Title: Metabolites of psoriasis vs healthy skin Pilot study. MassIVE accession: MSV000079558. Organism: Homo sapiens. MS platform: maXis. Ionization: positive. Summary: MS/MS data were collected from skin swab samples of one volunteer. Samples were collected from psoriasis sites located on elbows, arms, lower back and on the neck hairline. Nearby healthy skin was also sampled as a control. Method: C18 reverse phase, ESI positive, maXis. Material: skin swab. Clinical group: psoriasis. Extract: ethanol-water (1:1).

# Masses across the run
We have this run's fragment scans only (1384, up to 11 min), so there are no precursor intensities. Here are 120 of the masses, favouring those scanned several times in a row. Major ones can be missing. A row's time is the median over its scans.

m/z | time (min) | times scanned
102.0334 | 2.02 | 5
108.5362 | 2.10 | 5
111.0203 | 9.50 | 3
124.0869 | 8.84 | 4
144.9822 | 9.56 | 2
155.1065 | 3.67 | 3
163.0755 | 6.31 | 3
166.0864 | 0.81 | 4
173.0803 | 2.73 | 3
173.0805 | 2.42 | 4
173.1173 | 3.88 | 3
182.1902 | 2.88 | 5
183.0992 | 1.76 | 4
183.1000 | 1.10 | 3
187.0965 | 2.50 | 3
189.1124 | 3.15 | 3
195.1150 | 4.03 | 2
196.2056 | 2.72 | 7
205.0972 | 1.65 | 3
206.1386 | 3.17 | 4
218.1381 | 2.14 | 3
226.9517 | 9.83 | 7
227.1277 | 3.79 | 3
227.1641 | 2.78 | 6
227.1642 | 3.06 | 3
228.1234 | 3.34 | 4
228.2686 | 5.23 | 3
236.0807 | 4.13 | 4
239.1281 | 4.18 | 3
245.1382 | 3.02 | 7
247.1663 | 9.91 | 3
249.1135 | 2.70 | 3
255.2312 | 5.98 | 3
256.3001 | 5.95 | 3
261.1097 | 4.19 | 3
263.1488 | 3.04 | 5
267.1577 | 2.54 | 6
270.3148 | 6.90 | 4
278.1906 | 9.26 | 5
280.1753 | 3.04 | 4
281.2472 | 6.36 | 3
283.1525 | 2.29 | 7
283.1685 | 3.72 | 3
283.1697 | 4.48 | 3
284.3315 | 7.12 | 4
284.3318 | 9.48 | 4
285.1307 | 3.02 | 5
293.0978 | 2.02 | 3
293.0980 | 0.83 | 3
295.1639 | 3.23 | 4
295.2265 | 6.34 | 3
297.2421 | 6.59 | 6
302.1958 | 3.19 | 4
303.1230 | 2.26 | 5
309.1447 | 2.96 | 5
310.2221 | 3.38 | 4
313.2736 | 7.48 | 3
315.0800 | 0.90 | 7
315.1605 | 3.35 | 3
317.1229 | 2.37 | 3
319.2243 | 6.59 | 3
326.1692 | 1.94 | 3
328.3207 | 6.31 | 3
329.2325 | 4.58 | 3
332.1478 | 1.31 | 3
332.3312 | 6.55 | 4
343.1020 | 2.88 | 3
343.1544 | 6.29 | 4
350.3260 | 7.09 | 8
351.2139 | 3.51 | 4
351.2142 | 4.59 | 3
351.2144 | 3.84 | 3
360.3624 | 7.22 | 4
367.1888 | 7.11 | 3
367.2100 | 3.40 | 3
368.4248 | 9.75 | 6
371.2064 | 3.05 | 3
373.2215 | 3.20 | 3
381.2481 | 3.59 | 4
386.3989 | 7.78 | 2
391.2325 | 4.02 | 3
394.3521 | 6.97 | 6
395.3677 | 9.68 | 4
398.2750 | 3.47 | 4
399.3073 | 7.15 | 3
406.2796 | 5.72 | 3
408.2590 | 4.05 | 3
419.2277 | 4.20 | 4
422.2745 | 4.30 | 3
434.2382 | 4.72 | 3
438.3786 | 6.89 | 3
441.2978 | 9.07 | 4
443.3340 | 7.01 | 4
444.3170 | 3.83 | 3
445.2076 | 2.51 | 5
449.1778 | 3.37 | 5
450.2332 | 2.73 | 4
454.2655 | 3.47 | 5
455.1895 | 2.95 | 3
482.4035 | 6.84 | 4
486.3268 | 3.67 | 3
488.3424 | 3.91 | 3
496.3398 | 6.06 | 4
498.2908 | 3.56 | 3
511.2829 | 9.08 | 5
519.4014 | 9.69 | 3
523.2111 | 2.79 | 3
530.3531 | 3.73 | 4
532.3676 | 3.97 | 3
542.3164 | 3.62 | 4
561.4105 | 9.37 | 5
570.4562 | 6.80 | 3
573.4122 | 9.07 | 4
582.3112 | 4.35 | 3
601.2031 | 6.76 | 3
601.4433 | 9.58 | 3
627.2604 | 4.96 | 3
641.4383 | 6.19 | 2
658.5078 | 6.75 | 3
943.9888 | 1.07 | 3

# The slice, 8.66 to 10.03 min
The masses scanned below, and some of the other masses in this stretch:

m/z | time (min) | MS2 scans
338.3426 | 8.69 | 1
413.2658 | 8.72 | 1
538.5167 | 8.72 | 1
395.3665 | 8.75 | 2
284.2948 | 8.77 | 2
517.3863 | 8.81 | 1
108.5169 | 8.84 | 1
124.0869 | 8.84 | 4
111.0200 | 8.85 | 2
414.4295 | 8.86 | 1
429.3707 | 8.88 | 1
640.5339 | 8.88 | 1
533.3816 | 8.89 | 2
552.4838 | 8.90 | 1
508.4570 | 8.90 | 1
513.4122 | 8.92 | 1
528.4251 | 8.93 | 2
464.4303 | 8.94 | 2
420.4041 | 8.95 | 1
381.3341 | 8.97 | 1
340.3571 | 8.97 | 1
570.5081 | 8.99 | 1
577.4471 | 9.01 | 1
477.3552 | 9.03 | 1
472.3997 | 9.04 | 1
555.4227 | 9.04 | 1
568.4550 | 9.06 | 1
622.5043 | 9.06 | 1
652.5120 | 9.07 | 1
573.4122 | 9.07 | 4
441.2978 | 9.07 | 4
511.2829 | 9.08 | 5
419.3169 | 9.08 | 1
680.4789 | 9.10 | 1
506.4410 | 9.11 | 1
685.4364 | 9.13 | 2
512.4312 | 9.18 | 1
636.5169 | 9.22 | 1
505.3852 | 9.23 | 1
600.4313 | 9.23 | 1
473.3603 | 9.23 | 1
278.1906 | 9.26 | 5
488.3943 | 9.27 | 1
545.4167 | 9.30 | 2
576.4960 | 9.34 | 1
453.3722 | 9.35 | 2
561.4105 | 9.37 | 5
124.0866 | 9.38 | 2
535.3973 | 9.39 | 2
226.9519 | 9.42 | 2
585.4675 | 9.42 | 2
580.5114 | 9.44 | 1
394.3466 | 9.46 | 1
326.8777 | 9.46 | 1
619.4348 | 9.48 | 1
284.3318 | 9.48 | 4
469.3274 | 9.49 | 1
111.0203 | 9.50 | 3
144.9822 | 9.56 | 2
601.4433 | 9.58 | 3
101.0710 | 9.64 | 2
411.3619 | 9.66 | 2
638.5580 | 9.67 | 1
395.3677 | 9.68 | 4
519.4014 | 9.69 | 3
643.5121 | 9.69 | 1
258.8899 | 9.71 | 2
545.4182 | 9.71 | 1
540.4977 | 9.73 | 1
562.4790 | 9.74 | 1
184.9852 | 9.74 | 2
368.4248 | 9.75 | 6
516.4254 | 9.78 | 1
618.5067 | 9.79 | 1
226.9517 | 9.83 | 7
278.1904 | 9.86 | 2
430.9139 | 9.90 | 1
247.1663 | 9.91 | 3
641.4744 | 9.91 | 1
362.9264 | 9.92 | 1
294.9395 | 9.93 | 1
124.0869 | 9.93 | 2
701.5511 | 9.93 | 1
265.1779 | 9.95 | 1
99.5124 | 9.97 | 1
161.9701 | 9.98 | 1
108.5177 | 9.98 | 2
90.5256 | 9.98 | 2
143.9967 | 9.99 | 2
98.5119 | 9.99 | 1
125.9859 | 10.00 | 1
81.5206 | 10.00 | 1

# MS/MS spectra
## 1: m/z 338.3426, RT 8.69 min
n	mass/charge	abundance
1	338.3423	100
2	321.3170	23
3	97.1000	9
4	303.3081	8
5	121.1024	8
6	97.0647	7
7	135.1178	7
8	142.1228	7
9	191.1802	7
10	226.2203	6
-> The ion is C22H44NO+.

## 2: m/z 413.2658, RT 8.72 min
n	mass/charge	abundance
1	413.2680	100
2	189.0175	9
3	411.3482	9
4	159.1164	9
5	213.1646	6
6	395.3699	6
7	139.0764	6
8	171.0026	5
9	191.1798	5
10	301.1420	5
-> Ion formula probably C24H38NaO4+. This scan alone may not settle the call.

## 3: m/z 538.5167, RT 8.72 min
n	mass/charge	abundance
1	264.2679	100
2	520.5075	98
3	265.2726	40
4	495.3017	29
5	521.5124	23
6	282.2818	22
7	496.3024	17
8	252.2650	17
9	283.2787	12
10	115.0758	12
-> By mass alone: 115.0758 C6H11O2+.

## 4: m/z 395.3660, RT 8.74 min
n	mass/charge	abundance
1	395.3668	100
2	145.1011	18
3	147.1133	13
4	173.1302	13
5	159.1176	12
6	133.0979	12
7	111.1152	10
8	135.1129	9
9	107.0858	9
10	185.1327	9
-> Ion formula probably C29H47+. This scan alone may not settle the call.

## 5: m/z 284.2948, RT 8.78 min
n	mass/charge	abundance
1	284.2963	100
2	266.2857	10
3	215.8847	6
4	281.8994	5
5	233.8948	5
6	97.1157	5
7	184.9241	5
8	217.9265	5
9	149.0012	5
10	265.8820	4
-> Ion formula probably C18H38NO+.

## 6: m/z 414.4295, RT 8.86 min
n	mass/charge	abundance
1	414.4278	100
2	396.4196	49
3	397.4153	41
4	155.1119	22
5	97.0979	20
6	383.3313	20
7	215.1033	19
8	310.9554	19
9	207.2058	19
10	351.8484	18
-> Mass differences fit H2O to 396.4196.

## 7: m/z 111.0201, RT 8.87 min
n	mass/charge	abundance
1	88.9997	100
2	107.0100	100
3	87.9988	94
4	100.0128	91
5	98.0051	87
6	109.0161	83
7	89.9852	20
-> Ion formula probably C2H8O3P+. This scan alone may not settle the call. Much of the strong signal is not assigned to this ion.

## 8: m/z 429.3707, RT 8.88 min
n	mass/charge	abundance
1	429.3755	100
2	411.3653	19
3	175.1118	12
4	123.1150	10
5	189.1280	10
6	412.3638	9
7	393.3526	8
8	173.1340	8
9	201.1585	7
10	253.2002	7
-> No confident match or formula.

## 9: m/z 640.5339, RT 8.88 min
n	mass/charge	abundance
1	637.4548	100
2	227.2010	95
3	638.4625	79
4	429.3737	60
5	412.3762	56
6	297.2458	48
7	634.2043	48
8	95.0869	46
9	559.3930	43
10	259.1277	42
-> Ion formula probably C34H74NO9+. This scan alone may not settle the call.

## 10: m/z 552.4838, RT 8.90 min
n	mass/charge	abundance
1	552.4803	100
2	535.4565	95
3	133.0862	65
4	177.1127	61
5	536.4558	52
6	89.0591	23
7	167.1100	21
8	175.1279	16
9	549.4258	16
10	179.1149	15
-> Ion C30H66NO7+, likely [M+NH4]+ of C30H62O7; structure open.

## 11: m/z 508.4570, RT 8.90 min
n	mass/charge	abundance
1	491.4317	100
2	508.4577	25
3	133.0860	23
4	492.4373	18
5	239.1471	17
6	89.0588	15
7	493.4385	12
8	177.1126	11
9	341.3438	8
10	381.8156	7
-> Ion formula probably C28H62NO6+. (p = 0.57).
Assigned peaks: 491.4317 = C28H59O6+ (NH3 lost) | 508.4577 = C28H62NO6+ precursor
Ranked candidates for C28H58O6 [M+NH4]+: 0.29 2-[2-[2-[2-(2-octadecoxyethoxy)ethoxy]ethoxy]ethoxy]ethanol, CCCCCCCCCCCCCCCCCCOCCOCCOCCOCCOCCO | 0.71 other

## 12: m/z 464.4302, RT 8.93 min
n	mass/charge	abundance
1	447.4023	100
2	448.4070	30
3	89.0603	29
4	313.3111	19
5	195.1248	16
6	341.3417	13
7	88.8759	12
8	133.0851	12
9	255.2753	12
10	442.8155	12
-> Ion formula probably C26H58NO5+. This scan alone may not settle the call. (p = 0.71).
Assigned peaks: 447.4023 = C26H55O5+ (NH3 lost)
Ranked candidates for C26H54O5 [M+NH4]+: 0.24 2-[2-[2-(2-octadecoxyethoxy)ethoxy]ethoxy]ethanol, CCCCCCCCCCCCCCCCCCOCCOCCOCCOCCO | 0.76 other

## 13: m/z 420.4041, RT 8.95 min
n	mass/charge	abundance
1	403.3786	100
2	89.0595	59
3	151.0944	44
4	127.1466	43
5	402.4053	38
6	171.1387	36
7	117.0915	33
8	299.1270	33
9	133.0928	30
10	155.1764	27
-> By mass alone: 117.0915 C6H13O2+, 89.0595 C4H9O2+.

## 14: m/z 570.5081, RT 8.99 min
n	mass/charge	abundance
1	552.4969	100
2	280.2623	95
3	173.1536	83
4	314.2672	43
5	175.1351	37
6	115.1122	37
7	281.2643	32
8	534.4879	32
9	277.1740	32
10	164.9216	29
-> Ion formula probably C34H68NO5+. This scan alone may not settle the call.

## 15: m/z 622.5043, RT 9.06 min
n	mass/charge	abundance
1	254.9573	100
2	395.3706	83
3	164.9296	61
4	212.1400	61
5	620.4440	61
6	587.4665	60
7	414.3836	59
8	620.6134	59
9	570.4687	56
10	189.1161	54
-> Ion formula probably C37H68NO6+.

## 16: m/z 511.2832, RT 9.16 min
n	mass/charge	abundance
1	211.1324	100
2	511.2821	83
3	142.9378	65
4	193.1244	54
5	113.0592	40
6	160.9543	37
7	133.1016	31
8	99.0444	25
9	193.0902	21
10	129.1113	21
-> By mass alone: 133.1016 C10H13+, 99.0444 C5H7O2+.

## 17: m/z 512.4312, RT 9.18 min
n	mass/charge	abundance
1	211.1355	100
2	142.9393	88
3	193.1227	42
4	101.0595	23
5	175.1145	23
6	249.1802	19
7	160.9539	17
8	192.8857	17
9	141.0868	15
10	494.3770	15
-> By mass alone: 101.0595 C5H9O2+.

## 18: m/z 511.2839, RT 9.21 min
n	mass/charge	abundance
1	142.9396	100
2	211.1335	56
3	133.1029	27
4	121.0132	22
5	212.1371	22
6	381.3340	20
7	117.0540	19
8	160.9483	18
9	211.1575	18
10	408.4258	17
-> By mass alone: 117.0540 C5H9O3+.

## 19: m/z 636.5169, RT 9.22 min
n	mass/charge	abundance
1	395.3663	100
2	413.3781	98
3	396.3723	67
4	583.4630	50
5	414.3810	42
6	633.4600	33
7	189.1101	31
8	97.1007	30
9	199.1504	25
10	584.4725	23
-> By mass alone: 97.1007 C7H13+.

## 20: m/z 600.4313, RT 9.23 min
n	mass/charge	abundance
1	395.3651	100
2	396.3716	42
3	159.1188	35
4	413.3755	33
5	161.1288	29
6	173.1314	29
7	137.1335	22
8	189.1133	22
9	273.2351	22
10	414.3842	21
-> By mass alone: 161.1288 C7H17N2O2+.

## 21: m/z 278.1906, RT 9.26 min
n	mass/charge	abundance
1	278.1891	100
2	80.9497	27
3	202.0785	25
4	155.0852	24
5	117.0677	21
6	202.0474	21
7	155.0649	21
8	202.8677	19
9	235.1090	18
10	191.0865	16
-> The ion is C20H24N+. This scan alone may not settle the call. Much of the strong signal is not assigned to this ion.

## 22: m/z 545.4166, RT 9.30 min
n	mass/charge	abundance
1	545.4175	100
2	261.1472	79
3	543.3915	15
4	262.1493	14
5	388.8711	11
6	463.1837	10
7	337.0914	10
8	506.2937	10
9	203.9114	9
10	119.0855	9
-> By mass alone: 119.0855 C9H11+.

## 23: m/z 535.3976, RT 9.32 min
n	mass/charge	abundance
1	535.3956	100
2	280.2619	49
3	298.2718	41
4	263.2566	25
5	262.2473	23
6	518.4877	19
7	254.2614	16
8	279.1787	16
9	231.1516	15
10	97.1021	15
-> No annotation.

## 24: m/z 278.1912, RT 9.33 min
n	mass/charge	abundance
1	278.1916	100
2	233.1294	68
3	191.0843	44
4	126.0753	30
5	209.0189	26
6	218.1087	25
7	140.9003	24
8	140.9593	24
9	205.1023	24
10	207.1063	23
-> The ion is C20H24N+. This scan alone may not settle the call. Much of the strong signal is not assigned to this ion.

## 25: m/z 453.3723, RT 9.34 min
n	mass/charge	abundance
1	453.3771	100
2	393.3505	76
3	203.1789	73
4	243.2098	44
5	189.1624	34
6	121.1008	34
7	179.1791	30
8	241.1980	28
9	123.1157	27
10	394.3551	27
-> Candidate ion formulas, none certain: C31H49O2+ 0.35. Mass differences fit C2H4O2 to 393.3505. By mass alone: 121.1008 C9H13+.

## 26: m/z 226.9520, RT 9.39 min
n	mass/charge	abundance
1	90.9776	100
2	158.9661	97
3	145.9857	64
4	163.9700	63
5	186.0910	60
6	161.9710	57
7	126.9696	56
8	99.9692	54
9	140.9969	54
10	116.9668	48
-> Reads as salt cluster ion. (p = 0.65)

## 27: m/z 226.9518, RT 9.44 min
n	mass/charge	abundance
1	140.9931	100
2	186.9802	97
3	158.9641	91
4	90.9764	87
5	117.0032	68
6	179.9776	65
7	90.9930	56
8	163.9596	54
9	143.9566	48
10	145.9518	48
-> Reads as salt cluster ion. (p = 0.65)

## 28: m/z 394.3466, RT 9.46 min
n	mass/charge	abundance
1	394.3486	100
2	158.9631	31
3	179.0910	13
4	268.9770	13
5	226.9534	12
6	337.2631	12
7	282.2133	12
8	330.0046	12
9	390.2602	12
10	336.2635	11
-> Unassigned.

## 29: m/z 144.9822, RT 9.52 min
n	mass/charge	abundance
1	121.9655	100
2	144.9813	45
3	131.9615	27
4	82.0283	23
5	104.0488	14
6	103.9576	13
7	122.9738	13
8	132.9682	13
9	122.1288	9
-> Reads as iron adduct ion (FeC3H7NO2+). This scan alone may not settle the call. (p = 0.93)

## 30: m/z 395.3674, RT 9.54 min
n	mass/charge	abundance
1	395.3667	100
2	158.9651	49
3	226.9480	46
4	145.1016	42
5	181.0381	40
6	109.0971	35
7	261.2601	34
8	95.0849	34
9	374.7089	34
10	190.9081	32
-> By mass alone: 145.1016 C11H13+, 95.0849 C7H11+.

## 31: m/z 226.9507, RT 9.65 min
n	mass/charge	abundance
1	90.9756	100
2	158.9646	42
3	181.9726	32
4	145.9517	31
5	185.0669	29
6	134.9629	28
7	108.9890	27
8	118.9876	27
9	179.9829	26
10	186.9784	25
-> Reads as salt cluster ion. (p = 0.65)

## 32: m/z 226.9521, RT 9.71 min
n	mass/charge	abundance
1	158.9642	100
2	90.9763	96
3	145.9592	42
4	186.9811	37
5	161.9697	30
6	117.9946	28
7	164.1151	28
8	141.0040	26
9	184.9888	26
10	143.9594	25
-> Reads as salt cluster ion. (p = 0.65)

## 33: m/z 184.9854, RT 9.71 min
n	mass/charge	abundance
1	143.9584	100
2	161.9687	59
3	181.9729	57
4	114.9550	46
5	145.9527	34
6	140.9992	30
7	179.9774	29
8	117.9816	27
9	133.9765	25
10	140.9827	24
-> Reads as inorganic or metal-containing ion. (p = 0.65)

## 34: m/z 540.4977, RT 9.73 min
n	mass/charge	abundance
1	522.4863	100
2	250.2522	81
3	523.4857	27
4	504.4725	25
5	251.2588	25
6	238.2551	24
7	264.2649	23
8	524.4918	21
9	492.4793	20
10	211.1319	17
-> The ion is C33H66NO4+. (p = 0.93).
Assigned peaks: 211.1319 = C12H19O3+ | 250.2522 = C17H32N+ | 492.4793 = C32H62NO2+ (CH4O2 lost) | 522.4863 = C33H64NO3+ (H2O lost)

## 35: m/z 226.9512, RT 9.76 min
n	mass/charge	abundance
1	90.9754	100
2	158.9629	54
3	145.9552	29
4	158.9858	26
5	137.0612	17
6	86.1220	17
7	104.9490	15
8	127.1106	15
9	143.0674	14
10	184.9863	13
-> Reads as salt cluster ion. (p = 0.65)

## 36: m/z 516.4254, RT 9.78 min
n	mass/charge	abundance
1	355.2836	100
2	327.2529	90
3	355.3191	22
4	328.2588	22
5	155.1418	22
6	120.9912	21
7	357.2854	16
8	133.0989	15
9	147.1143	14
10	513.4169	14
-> Ion formula probably C29H58NO6+.
Assigned peaks: 327.2529 = C19H35O4+ (C10H23NO2 lost) | 355.2836 = C21H39O4+ (C8H19NO2 lost) | 355.3191 = C22H43O3+ (C7H15NO3 lost)

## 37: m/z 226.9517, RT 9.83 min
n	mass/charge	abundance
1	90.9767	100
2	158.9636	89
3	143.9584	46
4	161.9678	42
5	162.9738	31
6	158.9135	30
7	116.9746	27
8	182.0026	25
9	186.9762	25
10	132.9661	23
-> Reads as salt cluster ion. (p = 0.65)

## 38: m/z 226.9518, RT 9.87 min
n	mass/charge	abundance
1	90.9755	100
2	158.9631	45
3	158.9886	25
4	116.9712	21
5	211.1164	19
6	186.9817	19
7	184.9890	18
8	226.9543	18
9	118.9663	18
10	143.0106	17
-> Reads as salt cluster ion. (p = 0.65)

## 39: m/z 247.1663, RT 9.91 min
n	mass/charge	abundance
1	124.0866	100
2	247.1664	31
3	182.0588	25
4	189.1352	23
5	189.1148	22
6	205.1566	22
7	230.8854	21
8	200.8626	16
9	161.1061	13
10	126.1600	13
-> Ion formula probably C11H23N2O4+. Much of the strong signal is not assigned to this ion.

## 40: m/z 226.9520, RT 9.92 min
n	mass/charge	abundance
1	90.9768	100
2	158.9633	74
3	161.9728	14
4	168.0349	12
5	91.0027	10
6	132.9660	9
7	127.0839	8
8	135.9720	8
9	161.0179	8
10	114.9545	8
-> Reads as salt cluster ion. (p = 0.80)

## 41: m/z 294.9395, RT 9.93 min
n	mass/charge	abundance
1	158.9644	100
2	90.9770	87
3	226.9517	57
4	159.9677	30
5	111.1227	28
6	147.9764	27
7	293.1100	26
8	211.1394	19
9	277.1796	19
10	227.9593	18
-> Reads as salt cluster ion. (p = 0.97)

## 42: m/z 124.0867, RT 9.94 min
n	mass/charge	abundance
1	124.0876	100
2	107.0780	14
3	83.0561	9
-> Ion formula probably C6H10N3+. May be an in-source fragment.

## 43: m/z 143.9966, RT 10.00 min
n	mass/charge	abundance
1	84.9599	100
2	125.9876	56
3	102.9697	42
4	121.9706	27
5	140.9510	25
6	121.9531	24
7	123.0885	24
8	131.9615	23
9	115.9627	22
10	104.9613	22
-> Reads as inorganic or metal-containing ion. (p = 0.65)

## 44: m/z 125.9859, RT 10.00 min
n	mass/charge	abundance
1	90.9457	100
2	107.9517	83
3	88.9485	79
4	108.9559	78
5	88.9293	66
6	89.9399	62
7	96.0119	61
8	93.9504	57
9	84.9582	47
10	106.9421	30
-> Reads as inorganic or metal-containing ion. (p = 0.65)

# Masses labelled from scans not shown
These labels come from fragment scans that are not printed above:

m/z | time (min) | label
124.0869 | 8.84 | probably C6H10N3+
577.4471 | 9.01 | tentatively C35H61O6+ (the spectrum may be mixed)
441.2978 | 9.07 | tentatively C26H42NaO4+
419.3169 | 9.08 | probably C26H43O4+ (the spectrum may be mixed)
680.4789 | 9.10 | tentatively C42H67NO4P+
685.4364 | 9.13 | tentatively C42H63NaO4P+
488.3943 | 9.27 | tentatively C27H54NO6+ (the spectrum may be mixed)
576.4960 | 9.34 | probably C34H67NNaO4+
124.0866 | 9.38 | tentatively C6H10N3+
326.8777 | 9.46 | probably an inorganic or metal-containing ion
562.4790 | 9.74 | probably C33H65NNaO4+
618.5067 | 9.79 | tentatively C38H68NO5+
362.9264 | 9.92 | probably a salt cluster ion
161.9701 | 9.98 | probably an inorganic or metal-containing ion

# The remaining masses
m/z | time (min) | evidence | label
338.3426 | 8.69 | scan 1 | probably C22H44NO+
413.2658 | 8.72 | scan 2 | tentatively C24H38NaO4+
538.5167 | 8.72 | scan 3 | unknown
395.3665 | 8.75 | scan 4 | tentatively C29H47+
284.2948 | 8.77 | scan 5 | tentatively C18H38NO+
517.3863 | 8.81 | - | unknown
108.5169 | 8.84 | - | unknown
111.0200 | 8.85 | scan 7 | tentatively C2H8O3P+ (the spectrum may be mixed)
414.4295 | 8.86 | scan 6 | unknown
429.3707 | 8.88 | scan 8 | unknown
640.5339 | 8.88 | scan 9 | tentatively C34H74NO9+
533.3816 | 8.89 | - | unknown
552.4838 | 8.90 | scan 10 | probably C30H62O7 [M+NH4]+
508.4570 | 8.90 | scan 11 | tentatively C28H62NO6+
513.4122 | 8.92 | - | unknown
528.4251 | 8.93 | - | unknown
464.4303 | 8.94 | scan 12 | tentatively C26H58NO5+
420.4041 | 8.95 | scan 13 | unknown
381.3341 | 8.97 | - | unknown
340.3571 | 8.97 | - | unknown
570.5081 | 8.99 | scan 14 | tentatively C34H68NO5+
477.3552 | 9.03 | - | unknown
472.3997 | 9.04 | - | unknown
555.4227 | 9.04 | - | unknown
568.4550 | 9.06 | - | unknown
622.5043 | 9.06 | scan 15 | tentatively C37H68NO6+
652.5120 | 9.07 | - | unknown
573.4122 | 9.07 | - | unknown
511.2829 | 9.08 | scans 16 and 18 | unknown
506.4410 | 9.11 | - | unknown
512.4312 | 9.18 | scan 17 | unknown
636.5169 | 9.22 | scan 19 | unknown
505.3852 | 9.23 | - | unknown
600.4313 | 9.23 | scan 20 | unknown
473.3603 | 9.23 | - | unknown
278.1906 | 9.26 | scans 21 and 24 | probably C20H24N+ (the spectrum may be mixed)
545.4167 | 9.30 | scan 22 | unknown
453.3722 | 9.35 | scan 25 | unknown
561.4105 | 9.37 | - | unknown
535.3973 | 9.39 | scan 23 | unknown
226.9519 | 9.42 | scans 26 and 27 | probably a salt cluster ion
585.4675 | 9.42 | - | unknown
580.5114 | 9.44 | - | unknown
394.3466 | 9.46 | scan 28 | unknown
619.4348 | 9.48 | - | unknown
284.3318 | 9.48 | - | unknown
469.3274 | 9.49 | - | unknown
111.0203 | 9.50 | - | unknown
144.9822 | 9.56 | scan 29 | probably an iron adduct ion
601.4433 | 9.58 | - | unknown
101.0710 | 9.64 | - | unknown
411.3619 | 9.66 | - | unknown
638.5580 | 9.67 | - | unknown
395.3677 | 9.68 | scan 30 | unknown
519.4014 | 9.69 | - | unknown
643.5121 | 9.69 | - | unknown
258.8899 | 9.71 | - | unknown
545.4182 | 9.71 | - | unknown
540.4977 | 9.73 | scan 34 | C33H66NO4+
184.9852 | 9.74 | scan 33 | probably an inorganic or metal-containing ion
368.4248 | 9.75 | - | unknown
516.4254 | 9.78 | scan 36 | tentatively C29H58NO6+
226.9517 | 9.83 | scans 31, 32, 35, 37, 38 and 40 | probably a salt cluster ion
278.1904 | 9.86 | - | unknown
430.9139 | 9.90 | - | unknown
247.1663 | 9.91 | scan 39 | tentatively C11H23N2O4+ (the spectrum may be mixed)
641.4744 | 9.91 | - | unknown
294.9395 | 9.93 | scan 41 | probably a salt cluster ion
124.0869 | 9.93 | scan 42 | tentatively C6H10N3+
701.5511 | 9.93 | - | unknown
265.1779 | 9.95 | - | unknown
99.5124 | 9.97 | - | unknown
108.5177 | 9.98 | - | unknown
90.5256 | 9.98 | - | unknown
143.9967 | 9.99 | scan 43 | probably an inorganic or metal-containing ion
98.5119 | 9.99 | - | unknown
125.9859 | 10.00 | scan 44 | probably an inorganic or metal-containing ion
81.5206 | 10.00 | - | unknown